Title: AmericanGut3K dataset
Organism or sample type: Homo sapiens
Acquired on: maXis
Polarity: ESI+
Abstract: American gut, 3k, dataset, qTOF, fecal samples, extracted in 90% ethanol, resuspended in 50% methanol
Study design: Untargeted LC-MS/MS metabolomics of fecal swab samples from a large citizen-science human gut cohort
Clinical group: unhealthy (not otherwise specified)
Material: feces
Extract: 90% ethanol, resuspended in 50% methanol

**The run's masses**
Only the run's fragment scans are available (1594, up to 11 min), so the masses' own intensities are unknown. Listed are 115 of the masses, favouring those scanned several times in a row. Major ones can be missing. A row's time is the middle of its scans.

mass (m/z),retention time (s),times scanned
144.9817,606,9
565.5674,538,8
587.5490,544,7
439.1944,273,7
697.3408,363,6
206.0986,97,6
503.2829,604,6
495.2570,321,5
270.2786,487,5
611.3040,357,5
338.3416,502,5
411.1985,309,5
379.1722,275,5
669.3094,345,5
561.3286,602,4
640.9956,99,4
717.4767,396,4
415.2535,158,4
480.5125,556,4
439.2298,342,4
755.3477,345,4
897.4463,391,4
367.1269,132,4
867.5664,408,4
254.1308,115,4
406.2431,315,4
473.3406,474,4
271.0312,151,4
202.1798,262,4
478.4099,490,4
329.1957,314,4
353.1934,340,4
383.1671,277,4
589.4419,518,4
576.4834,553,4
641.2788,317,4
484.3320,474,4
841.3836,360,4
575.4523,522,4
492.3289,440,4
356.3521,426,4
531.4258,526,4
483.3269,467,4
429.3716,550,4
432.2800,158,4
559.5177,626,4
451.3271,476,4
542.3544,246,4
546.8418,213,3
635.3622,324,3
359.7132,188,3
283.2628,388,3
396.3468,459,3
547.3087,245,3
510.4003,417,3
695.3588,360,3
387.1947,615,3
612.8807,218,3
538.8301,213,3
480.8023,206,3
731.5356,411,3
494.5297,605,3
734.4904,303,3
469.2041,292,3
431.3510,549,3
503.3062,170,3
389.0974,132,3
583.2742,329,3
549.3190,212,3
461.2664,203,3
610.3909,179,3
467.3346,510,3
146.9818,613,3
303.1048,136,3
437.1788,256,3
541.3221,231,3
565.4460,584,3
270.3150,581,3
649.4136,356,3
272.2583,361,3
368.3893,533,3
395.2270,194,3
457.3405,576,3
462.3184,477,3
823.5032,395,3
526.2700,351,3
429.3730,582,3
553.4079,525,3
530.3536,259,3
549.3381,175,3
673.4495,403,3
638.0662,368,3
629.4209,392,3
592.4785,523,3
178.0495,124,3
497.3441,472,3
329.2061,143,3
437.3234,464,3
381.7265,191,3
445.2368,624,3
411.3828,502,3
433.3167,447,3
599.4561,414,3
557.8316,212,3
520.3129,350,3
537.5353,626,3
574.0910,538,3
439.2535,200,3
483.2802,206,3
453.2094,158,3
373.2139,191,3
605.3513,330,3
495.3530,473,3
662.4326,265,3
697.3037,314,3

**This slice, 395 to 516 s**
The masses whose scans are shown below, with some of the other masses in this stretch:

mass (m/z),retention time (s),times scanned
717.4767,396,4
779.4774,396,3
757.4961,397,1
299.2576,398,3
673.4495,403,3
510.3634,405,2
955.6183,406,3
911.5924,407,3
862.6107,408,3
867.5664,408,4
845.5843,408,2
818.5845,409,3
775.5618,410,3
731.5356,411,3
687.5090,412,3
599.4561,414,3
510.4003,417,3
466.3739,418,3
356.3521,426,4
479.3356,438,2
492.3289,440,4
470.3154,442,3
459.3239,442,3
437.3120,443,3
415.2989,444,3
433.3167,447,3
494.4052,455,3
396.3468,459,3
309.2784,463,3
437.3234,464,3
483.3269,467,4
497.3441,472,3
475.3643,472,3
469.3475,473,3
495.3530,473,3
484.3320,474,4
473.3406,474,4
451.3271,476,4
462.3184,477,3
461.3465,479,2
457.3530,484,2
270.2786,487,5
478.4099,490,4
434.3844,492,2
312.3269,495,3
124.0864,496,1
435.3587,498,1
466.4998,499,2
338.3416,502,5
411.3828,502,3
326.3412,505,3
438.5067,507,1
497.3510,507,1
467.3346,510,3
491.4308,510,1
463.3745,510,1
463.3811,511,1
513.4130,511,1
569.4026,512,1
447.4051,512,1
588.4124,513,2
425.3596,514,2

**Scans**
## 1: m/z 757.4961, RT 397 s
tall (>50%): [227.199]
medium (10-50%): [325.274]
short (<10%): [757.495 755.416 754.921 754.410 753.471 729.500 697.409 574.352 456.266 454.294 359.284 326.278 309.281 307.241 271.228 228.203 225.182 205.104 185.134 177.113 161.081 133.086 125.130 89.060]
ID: Best ion formula, uncertain: C37H73O15+.
Peak assignments: 757.495 precursor | 325.274 C20H37O3+ | 227.199 C14H27O2+ | 89.060 C4H9O2+

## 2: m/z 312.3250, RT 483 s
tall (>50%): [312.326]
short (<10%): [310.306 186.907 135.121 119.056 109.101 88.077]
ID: Best ion formula, uncertain: C20H42NO+.

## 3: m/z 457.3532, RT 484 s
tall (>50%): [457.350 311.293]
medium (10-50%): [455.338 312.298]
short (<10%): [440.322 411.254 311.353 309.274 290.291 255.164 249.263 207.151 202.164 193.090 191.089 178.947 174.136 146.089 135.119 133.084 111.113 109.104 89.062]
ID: Best ion formula, uncertain: C26H49O6+. A better scan would help confirm this.
Peak assignments: 457.350 precursor | 311.293 C20H39O2+ loss of C6H10O4

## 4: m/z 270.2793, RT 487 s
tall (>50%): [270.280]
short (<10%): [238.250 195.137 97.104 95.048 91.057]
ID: Best ion formula, uncertain: C17H36NO+. A better scan would help confirm this.

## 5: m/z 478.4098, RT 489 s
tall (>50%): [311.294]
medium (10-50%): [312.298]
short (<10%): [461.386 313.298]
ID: Composition C26H56NO6+; not identified further. Much of the strong signal is not assigned to this ion.

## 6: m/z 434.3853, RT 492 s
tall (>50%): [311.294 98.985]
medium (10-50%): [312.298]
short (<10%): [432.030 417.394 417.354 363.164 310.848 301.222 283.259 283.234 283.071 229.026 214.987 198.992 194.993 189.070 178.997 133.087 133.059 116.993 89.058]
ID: Composition C24H52NO5+; not identified further. Much of the strong signal is not assigned to this ion.

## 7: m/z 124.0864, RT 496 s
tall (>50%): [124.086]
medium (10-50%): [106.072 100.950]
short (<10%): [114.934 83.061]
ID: Best ion formula, uncertain: C6H10N3+. A better scan would help confirm this.

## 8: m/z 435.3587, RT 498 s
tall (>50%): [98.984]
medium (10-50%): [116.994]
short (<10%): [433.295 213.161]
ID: Tentatively Tris(2-ethylhexyl)phosphate, CCCCC(CC)COP(=O)(OCC(CC)CCCC)OCC(CC)CCCC (C24H51O4P, [M+H]+).
Chance of each structure for C24H51O4P [M+H]+: Tris(2-ethylhexyl)phosphate, CCCCC(CC)COP(=O)(OCC(CC)CCCC)OCC(CC)CCCC 0.67 | dodecyl dihexyl phosphate, CCCCCCCCCCCCOP(=O)(OCCCCCC)OCCCCCC 0.05 | not listed 0.28
Peak assignments: 98.984 H4O4P+

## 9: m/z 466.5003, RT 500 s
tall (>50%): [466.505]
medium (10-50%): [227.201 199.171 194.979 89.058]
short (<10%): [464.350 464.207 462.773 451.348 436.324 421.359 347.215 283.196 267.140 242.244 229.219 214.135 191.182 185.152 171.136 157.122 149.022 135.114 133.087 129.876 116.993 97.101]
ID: By mass alone: 157.122 C9H17O2+, 97.101 C7H13+. No confident formula. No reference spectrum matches.

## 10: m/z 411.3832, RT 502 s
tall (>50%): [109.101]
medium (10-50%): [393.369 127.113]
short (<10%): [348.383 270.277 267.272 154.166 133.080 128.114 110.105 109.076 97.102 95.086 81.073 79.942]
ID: Composition C26H51O3+; not identified further. A better scan would help confirm this.
Chance of each structure for C26H50O3 [M+H]+: 4-(oxolan-2-yl)butan-2-yl octadecanoate, CCCCCCCCCCCCCCCCCC(=O)OC(C)CCC1CCCO1 0.12 | not listed 0.88
Peak assignments: 393.369 C26H49O2+ loss of H2O | 109.101 C8H13+ | 95.086 C7H11+

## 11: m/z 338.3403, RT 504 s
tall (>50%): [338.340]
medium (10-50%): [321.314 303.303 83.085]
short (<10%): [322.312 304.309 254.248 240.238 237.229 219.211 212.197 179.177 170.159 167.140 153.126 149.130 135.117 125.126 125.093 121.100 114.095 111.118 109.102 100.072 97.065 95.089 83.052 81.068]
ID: Likely the lipid FA 22:1 amide (C22H43NO, [M+H]+).

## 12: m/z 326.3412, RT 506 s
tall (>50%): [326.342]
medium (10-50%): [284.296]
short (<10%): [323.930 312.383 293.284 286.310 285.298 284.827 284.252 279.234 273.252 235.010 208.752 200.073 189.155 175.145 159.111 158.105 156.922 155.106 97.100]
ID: Best ion formula, uncertain: C21H44NO+.

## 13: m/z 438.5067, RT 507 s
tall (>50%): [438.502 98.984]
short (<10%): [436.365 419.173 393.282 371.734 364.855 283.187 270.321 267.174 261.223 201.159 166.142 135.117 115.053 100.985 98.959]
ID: Reads as inorganic or metal-containing ion.

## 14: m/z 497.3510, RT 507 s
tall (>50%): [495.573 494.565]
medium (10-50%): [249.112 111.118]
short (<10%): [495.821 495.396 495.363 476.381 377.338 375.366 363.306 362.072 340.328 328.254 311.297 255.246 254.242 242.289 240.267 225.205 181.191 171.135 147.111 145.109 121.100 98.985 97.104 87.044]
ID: By mass alone: 121.100 C9H13+, 87.044 C4H7O2+. No confident formula. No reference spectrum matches.

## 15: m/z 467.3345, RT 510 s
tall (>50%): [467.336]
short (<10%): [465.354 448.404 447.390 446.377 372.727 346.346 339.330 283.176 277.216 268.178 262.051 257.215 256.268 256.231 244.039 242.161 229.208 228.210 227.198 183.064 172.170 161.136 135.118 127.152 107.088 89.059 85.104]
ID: Best ion formula, uncertain: C27H47O6+. A better scan would help confirm this.

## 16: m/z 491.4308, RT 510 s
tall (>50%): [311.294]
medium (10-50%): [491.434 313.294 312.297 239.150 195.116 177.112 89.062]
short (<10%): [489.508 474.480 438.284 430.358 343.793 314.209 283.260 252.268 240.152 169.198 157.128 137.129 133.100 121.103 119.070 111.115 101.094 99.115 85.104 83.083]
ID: Composition C28H59O6+; not identified further. A better scan would help confirm this. Much of the strong signal is not assigned to this ion.

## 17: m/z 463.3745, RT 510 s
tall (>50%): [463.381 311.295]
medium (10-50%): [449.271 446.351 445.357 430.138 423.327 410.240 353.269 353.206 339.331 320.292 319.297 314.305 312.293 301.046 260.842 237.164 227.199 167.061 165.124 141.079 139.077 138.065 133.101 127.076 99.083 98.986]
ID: By mass alone: 127.076 C7H11O2+. Formula candidates: C24H51N2O6+ 0.16. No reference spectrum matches.

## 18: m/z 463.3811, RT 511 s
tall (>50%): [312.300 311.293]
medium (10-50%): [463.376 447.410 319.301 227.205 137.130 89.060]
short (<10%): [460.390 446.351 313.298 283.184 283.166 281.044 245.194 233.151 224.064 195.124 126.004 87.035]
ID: Best ion formula, uncertain: C29H51O4+. A better scan would help confirm this.
Chance of each structure for C29H50O4 [M+H]+: 2-hexyl-3-hydroxy-5-phenylmethoxyhexadecanoic acid, CCCCCCCCCCCC(CC(O)C(CCCCCC)C(=O)O)OCc1ccccc1 0.15 | not listed 0.85
Peak assignments: 463.376 precursor | 311.293 C20H39O2+ loss of C9H12O2

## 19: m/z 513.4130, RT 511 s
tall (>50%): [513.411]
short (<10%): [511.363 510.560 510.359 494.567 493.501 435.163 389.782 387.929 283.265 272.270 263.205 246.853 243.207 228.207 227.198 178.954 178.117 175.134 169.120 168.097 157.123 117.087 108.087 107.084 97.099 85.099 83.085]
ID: Best ion formula, uncertain: C28H58NaO6+. Another ion of the same compound would help confirm this.

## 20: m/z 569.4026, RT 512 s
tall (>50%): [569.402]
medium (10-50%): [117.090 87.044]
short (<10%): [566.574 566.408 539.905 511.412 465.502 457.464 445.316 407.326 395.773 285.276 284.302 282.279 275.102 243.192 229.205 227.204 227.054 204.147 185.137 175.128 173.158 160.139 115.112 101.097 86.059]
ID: Best ion formula, uncertain: C30H58NaO8+. A better scan would help confirm this.

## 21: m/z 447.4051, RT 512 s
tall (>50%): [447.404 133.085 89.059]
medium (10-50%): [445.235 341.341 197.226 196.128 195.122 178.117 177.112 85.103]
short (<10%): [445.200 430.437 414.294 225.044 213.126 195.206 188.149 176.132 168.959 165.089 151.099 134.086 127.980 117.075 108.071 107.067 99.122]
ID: Best ion formula, uncertain: C26H55O5+.
Chance of each structure for C26H54O5 [M+H]+: 2-[2-[2-(2-octadecoxyethoxy)ethoxy]ethoxy]ethanol, CCCCCCCCCCCCCCCCCCOCCOCCOCCOCCO 0.37 | not listed 0.63
Peak assignments: 447.404 precursor | 341.341 C22H45O2+ loss of C4H10O3 | 197.226 C14H29+ | 195.122 C8H19O5+

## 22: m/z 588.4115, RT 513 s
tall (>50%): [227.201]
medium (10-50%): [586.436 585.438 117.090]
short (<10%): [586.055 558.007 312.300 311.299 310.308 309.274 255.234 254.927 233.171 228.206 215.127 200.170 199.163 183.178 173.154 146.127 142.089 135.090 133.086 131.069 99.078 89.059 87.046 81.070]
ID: Best ion formula, uncertain: C31H58NO9+. A better scan would help confirm this.
Peak assignments: 310.308 C20H40NO+ | 227.201 C14H27O2+ | 173.154 C10H21O2+ | 117.090 C6H13O2+ | 81.070 C6H9+

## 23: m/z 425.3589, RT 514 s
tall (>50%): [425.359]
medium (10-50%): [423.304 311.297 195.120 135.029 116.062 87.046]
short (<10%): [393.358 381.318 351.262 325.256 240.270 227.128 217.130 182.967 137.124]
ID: Best ion formula, uncertain: C24H50NaO4+. Another ion of the same compound would help confirm this.

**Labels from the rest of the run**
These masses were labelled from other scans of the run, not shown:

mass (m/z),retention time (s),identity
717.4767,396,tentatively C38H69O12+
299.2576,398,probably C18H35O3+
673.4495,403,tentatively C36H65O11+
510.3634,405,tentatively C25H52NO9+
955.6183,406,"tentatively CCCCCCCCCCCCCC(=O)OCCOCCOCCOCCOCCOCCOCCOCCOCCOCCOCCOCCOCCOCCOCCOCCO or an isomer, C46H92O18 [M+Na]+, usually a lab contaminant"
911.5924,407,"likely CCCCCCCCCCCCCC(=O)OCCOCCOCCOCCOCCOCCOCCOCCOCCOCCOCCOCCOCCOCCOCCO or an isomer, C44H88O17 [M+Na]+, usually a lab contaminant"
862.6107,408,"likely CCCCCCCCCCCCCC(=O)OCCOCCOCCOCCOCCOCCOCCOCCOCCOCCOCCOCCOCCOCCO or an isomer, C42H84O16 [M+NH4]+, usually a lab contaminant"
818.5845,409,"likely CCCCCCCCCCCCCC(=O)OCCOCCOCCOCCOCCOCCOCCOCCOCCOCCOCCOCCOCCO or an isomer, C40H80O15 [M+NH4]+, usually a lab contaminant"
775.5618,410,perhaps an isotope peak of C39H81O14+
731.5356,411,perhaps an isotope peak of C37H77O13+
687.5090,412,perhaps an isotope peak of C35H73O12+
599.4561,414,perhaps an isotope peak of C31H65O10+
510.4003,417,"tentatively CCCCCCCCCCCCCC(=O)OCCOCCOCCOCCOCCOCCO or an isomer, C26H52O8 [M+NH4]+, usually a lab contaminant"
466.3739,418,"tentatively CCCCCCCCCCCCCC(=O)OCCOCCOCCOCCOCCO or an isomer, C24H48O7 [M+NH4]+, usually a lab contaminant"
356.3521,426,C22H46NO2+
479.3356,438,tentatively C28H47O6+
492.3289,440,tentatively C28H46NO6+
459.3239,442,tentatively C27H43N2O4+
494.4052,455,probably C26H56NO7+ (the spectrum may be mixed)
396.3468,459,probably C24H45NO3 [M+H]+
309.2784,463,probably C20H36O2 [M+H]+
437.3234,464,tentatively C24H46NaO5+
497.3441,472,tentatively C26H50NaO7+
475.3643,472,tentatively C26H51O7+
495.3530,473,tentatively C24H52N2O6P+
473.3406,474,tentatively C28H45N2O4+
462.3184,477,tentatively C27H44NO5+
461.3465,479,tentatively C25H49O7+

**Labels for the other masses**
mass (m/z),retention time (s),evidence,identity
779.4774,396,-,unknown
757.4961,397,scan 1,tentatively C37H73O15+
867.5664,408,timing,"probably [M+Na]+ of the molecule that gives 862.6107 (C42H84O16), usually a lab contaminant"
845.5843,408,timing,"probably [M+H]+ of the molecule that gives 862.6107 (C42H84O16), usually a lab contaminant"
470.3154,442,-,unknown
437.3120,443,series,"likely an ethoxylated polymer, one of a series with steps of C2H4O"
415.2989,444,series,"likely an ethoxylated polymer, one of a series with steps of C2H4O"
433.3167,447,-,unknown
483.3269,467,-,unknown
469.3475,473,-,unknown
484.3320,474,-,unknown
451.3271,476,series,"likely an ethoxylated polymer, one of a series with steps of C2H4O"
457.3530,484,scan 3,tentatively C26H49O6+
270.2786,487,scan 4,tentatively C17H36NO+
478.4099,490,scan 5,probably C26H56NO6+ (the spectrum may be mixed)
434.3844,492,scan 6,probably C24H52NO5+ (the spectrum may be mixed)
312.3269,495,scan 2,tentatively C20H42NO+
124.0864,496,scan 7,tentatively C6H10N3+
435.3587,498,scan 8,"tentatively Tris(2-ethylhexyl)phosphate, C24H51O4P [M+H]+, usually a lab contaminant"
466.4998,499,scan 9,unknown
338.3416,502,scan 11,"likely FA 22:1 amide, C22H43NO [M+H]+, usually a lab contaminant"
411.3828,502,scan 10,probably C26H51O3+
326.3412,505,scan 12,tentatively C21H44NO+
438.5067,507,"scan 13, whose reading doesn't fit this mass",unknown
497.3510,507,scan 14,unknown
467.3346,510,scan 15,tentatively C27H47O6+
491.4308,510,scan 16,probably C28H59O6+ (the spectrum may be mixed)
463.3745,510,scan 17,unknown
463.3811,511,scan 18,tentatively C29H51O4+
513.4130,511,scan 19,tentatively C28H58NaO6+
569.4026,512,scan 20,tentatively C30H58NaO8+
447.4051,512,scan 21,tentatively C26H55O5+
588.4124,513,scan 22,tentatively C31H58NO9+
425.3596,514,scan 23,tentatively C24H50NaO4+

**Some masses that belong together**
- At 408 s, 3 masses probably come from one molecule, likely CCCCCCCCCCCCCC(=O)OCCOCCOCCOCCOCCOCCOCCOCCOCCOCCOCCOCCOCCOCCO or an isomer (C42H84O16), usually a lab contaminant: 862.6107 [M+NH4]+, 845.5843 [M+H]+ and 867.5664 [M+Na]+.